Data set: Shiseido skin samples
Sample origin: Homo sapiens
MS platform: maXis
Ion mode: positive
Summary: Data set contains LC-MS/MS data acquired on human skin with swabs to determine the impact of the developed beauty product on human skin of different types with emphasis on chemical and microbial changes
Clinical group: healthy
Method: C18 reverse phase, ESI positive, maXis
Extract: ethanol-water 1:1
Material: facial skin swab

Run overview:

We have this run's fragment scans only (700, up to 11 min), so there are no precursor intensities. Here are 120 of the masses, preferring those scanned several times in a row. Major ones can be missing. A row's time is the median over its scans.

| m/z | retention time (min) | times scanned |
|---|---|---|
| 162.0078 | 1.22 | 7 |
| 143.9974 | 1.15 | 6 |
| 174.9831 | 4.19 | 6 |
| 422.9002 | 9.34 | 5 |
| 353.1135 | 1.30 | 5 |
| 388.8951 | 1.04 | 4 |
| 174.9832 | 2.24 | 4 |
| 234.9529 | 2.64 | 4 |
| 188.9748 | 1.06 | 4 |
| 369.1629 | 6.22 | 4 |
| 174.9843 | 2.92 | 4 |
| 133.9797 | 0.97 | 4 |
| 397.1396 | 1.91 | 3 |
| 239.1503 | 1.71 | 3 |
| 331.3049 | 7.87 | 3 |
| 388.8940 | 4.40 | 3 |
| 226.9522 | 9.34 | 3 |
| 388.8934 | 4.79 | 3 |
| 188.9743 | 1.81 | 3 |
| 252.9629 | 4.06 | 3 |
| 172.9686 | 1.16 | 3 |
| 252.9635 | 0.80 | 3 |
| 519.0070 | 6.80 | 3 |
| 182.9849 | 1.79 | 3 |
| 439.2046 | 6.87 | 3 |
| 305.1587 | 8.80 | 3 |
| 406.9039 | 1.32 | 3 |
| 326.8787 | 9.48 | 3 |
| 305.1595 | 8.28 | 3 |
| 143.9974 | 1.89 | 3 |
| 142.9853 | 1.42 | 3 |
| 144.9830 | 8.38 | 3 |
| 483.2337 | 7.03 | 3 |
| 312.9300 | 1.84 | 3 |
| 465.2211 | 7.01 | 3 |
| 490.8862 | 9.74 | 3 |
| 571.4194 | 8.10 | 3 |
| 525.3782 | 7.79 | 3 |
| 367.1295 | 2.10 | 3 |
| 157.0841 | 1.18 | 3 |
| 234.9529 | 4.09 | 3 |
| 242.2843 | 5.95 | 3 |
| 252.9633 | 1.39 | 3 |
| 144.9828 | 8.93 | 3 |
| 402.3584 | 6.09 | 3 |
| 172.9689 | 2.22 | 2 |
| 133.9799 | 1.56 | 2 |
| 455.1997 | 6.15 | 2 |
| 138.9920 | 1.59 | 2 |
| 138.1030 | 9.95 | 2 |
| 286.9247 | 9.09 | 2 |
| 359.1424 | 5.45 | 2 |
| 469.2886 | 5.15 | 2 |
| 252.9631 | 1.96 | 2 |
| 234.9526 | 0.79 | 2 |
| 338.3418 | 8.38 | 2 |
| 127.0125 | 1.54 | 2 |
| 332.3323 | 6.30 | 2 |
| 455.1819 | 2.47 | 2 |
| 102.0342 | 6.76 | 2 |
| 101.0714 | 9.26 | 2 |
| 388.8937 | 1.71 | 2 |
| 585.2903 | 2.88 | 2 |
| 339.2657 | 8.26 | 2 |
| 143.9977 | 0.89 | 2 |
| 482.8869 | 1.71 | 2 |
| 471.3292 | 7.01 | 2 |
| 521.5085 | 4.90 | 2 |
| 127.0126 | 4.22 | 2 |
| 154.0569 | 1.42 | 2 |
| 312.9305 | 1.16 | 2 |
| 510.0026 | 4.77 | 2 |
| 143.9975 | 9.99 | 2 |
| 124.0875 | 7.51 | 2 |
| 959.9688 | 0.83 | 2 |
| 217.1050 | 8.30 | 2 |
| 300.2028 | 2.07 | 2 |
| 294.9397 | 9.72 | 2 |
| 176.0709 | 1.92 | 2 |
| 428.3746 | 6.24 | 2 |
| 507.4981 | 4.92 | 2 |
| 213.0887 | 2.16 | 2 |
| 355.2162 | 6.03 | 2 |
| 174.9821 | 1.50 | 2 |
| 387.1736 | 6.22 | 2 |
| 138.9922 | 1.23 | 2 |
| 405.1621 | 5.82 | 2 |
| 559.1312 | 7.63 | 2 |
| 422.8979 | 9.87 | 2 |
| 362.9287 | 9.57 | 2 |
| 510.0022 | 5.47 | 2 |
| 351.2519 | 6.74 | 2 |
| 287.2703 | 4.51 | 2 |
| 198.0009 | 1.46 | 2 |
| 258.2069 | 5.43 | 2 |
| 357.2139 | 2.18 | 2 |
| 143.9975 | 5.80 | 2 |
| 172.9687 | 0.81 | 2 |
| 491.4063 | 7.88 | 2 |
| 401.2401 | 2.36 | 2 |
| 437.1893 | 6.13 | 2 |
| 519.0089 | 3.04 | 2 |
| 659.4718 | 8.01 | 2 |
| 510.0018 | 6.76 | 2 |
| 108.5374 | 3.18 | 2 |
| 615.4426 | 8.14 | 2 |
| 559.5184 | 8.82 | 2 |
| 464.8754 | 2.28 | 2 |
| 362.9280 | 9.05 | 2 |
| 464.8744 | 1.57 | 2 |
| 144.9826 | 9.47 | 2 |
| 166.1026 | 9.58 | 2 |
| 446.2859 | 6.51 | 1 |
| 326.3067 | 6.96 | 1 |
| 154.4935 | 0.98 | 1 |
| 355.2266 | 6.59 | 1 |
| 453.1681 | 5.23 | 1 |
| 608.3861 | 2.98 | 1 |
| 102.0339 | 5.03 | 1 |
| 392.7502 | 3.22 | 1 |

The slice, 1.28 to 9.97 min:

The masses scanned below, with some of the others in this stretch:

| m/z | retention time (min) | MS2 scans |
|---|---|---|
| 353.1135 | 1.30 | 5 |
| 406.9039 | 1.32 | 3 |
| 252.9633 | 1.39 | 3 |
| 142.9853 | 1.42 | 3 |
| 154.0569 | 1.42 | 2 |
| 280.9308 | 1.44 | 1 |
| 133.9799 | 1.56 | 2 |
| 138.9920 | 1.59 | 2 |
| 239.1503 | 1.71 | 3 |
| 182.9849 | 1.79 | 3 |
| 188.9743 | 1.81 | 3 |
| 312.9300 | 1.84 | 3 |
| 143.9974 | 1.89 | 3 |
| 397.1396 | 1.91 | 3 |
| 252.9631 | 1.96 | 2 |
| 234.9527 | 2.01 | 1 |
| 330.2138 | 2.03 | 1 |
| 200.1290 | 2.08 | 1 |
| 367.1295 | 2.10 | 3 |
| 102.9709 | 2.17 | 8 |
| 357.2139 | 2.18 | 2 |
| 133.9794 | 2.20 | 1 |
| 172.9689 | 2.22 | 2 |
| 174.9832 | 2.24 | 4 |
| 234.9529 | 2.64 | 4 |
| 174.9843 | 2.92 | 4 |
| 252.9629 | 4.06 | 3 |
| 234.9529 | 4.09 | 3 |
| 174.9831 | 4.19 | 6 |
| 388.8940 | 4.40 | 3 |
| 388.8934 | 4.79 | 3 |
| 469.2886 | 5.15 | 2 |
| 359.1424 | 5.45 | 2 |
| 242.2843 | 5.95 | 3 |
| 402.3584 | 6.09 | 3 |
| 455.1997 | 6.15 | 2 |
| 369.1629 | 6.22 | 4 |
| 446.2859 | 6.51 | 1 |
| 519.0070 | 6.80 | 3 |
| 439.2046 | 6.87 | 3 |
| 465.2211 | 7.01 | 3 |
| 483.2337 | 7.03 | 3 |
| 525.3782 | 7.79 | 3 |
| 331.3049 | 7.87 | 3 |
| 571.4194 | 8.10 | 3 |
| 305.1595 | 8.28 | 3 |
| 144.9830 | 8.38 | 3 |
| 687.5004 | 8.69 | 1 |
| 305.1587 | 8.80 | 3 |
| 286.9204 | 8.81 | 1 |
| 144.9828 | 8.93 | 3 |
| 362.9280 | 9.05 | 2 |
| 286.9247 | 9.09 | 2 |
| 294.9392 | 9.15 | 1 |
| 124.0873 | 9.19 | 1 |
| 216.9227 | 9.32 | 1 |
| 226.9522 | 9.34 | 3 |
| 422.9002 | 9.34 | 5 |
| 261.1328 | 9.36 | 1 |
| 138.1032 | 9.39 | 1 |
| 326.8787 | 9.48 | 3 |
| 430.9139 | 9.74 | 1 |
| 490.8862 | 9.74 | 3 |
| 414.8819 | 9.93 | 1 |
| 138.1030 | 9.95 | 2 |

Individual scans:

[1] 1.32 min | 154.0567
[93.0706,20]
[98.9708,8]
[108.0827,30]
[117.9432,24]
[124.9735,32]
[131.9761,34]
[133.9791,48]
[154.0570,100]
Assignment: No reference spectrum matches. No formula scored well.

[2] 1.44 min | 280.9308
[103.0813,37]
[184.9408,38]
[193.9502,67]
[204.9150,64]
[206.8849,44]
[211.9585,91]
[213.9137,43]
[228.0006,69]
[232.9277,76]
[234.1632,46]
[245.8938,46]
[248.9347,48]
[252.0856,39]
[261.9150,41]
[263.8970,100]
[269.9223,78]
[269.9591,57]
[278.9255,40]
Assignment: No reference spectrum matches. No formula scored well. Losses from the precursor: H2O + NH3 to 245.8938, CH4S to 232.9277.

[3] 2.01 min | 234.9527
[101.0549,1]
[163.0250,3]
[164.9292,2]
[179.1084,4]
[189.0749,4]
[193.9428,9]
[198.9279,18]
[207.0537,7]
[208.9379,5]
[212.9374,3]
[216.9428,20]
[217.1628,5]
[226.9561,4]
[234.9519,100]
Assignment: Likely inorganic or metal-containing ion. A better scan would help confirm this.

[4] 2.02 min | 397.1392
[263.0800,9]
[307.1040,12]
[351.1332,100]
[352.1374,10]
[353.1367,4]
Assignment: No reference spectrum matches. Ranked ion formulas (unconfirmed): C13H25N4O8S+, score 0.14. Losses from the precursor: CH2O2 to 351.1332.

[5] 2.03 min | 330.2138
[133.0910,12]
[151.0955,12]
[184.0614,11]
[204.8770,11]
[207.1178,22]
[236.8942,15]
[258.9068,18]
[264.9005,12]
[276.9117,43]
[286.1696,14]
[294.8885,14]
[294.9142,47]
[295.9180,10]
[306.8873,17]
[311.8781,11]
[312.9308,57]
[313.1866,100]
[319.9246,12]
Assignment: Ion formula probably C13H32NO8+. This ion alone may not settle the call. Some main peaks are unassigned, so the spectrum may be mixed.

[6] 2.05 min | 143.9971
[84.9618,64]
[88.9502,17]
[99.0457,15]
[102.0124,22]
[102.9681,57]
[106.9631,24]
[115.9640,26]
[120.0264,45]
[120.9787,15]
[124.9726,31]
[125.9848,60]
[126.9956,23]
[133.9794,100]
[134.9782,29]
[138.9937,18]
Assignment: Likely inorganic or metal-containing ion.

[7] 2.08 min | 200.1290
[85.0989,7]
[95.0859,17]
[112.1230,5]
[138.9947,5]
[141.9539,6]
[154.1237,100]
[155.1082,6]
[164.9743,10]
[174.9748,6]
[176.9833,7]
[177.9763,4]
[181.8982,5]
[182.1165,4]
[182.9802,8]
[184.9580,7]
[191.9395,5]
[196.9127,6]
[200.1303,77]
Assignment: C10H18NO3+; most likely C10H17NO3 as [M+H]+. No structure assigned. A better scan would help confirm this.
Annotated peaks: 95.0859: C7H11+; 154.1237: C9H16NO+ loss of CH2O2; 155.1082: C9H15O2+ loss of CH3NO; 182.1165: C10H16NO2+ loss of H2O; 200.1303: C10H18NO3+ precursor
Structure candidates for C10H17NO3 [M+H]+, most likely first: 4-(acetamidomethyl)cyclohexane-1-carboxylic acid, CC(=O)NCC1CCC(C(=O)O)CC1: 0.25; 1-acetamido-4-methylcyclohexane-1-carboxylic acid, CC(=O)NC1(C(=O)O)CCC(C)CC1: 0.06; 2-acetamido-2-cyclohexylacetic acid, CC(=O)NC(C(=O)O)C1CCCCC1: 0.05; not listed: 0.64

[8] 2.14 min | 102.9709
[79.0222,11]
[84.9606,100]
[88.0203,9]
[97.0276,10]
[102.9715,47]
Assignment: Likely inorganic or metal-containing ion. A better scan would help confirm this.

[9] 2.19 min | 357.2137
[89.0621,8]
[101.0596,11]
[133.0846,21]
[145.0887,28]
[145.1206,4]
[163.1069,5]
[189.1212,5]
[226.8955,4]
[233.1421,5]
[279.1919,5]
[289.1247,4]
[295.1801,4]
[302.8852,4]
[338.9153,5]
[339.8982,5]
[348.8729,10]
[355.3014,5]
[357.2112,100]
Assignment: Ion formula probably C15H33O9+. A better scan would help confirm this.

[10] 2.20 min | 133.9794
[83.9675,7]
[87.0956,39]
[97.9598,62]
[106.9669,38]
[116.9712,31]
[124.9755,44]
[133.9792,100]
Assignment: Likely inorganic or metal-containing ion. A better scan would help confirm this.

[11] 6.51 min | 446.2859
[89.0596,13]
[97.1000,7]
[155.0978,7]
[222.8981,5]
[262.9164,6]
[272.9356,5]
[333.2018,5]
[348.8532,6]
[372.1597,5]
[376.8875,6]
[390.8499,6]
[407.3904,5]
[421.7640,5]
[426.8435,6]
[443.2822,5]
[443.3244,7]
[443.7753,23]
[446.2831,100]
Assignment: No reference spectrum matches. No formula scored well.

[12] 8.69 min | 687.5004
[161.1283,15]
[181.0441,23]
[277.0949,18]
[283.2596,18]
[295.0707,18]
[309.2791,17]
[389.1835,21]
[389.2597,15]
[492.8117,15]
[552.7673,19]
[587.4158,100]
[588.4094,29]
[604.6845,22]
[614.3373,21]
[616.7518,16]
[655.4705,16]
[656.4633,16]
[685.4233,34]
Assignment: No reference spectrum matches. No formula scored well. Losses from the precursor: CH5N to 656.4633, CH4O to 655.4705.

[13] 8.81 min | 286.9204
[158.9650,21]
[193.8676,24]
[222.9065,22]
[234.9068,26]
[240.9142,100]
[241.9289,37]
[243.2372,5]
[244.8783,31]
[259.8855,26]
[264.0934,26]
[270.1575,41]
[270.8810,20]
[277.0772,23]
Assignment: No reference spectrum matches. No formula scored well. Losses from the precursor: CH2O2 to 240.9142, CH2O2 + H2O to 222.9065.

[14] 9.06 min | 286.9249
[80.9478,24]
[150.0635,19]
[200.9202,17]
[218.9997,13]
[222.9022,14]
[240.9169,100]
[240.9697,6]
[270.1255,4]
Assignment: Likely inorganic or metal-containing ion.

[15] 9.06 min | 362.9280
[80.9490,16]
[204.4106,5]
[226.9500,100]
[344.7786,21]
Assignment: Likely salt cluster ion. A better scan would help confirm this.

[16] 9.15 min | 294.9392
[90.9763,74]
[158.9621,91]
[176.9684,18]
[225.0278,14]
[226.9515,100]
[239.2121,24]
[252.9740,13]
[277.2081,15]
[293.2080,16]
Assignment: Likely salt cluster ion.

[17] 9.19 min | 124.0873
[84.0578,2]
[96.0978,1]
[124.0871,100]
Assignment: Composition C6H10N3+; not identified further. A better scan would help confirm this.

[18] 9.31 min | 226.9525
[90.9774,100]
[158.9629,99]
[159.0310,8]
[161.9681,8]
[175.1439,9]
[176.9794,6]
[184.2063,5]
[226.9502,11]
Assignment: Likely salt cluster ion.

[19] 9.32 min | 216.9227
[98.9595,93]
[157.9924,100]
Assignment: Reads as salt cluster ion (C2H2O4ClNa4+). A better scan would help confirm this.

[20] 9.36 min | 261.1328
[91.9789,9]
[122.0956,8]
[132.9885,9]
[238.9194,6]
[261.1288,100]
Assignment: Ion formula probably C10H22NaO6+. This ion alone may not settle the call.

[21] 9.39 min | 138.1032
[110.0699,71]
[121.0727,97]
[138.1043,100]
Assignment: Ion formula probably C7H12N3+. A better scan would help confirm this.

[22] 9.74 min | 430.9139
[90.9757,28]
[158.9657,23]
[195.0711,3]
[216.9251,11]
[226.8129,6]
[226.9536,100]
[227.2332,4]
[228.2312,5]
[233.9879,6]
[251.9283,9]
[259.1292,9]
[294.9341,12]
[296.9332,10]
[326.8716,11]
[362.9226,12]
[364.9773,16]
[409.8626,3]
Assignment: Likely salt cluster ion.

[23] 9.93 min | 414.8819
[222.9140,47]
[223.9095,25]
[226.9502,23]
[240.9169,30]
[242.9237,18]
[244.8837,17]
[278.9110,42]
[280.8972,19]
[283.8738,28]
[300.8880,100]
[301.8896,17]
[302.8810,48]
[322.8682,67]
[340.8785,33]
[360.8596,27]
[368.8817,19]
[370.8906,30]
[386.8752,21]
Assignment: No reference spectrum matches. No formula scored well. Losses from the precursor: CO2 to 370.8906, C2H2O3 to 340.8785.

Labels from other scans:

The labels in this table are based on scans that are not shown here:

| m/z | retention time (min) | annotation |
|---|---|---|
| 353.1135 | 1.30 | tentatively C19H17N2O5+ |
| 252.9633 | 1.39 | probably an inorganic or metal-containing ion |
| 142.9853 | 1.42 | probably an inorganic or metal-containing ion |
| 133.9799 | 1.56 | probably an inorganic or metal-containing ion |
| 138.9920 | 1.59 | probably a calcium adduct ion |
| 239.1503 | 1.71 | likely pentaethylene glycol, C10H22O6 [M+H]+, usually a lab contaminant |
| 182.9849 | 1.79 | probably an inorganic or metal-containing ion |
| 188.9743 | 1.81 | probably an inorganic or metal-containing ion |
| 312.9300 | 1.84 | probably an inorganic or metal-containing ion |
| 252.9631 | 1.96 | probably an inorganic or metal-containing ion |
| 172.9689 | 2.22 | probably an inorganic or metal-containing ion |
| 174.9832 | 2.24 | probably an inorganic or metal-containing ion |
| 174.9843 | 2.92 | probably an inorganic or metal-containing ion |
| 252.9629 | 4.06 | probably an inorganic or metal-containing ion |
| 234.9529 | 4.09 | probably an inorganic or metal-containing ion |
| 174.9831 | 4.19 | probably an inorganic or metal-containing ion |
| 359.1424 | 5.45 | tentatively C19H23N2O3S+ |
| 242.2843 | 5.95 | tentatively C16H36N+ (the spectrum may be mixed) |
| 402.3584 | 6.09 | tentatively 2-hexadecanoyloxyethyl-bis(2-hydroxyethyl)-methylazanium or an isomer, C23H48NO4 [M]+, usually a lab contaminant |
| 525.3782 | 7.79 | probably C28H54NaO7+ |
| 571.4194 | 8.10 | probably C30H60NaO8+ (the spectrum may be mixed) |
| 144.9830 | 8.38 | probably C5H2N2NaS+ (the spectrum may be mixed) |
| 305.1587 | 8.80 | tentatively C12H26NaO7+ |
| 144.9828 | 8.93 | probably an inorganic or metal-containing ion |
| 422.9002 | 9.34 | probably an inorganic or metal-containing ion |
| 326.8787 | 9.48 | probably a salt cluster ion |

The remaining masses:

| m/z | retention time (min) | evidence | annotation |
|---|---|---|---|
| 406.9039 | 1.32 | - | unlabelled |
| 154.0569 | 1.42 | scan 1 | unlabelled |
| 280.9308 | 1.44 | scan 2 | unlabelled |
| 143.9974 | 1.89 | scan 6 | probably an inorganic or metal-containing ion |
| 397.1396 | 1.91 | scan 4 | unlabelled |
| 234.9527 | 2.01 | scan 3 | probably an inorganic or metal-containing ion |
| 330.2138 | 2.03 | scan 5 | tentatively C13H32NO8+ (the spectrum may be mixed) |
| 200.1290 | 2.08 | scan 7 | probably C10H17NO3 [M+H]+ |
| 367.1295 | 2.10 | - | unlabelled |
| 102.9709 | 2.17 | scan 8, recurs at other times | probably an inorganic or metal-containing ion (perhaps background, or a peak's tail) |
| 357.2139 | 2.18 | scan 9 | tentatively C15H33O9+ |
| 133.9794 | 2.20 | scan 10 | probably an inorganic or metal-containing ion |
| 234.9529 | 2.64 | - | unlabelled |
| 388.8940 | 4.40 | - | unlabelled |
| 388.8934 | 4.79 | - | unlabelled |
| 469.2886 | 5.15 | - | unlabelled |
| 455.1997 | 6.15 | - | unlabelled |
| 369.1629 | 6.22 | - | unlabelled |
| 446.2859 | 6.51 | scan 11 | unlabelled |
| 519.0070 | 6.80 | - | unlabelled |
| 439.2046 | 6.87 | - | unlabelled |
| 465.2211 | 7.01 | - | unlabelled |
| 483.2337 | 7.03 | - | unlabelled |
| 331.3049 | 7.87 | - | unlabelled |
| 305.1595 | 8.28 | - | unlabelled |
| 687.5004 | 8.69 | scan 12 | unlabelled |
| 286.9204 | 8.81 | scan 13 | unlabelled |
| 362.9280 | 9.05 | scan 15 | probably a salt cluster ion |
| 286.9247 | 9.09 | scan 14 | probably an inorganic or metal-containing ion |
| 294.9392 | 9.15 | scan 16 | probably a salt cluster ion |
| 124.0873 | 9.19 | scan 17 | probably C6H10N3+ |
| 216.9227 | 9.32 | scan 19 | probably a salt cluster ion |
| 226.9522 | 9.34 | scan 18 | probably a salt cluster ion |
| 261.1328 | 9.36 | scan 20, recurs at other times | tentatively C10H22NaO6+ (perhaps background, or a peak's tail) |
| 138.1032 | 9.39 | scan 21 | tentatively C7H12N3+ |
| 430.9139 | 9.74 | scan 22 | probably a salt cluster ion |
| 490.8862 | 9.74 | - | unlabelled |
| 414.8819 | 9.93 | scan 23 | unlabelled |
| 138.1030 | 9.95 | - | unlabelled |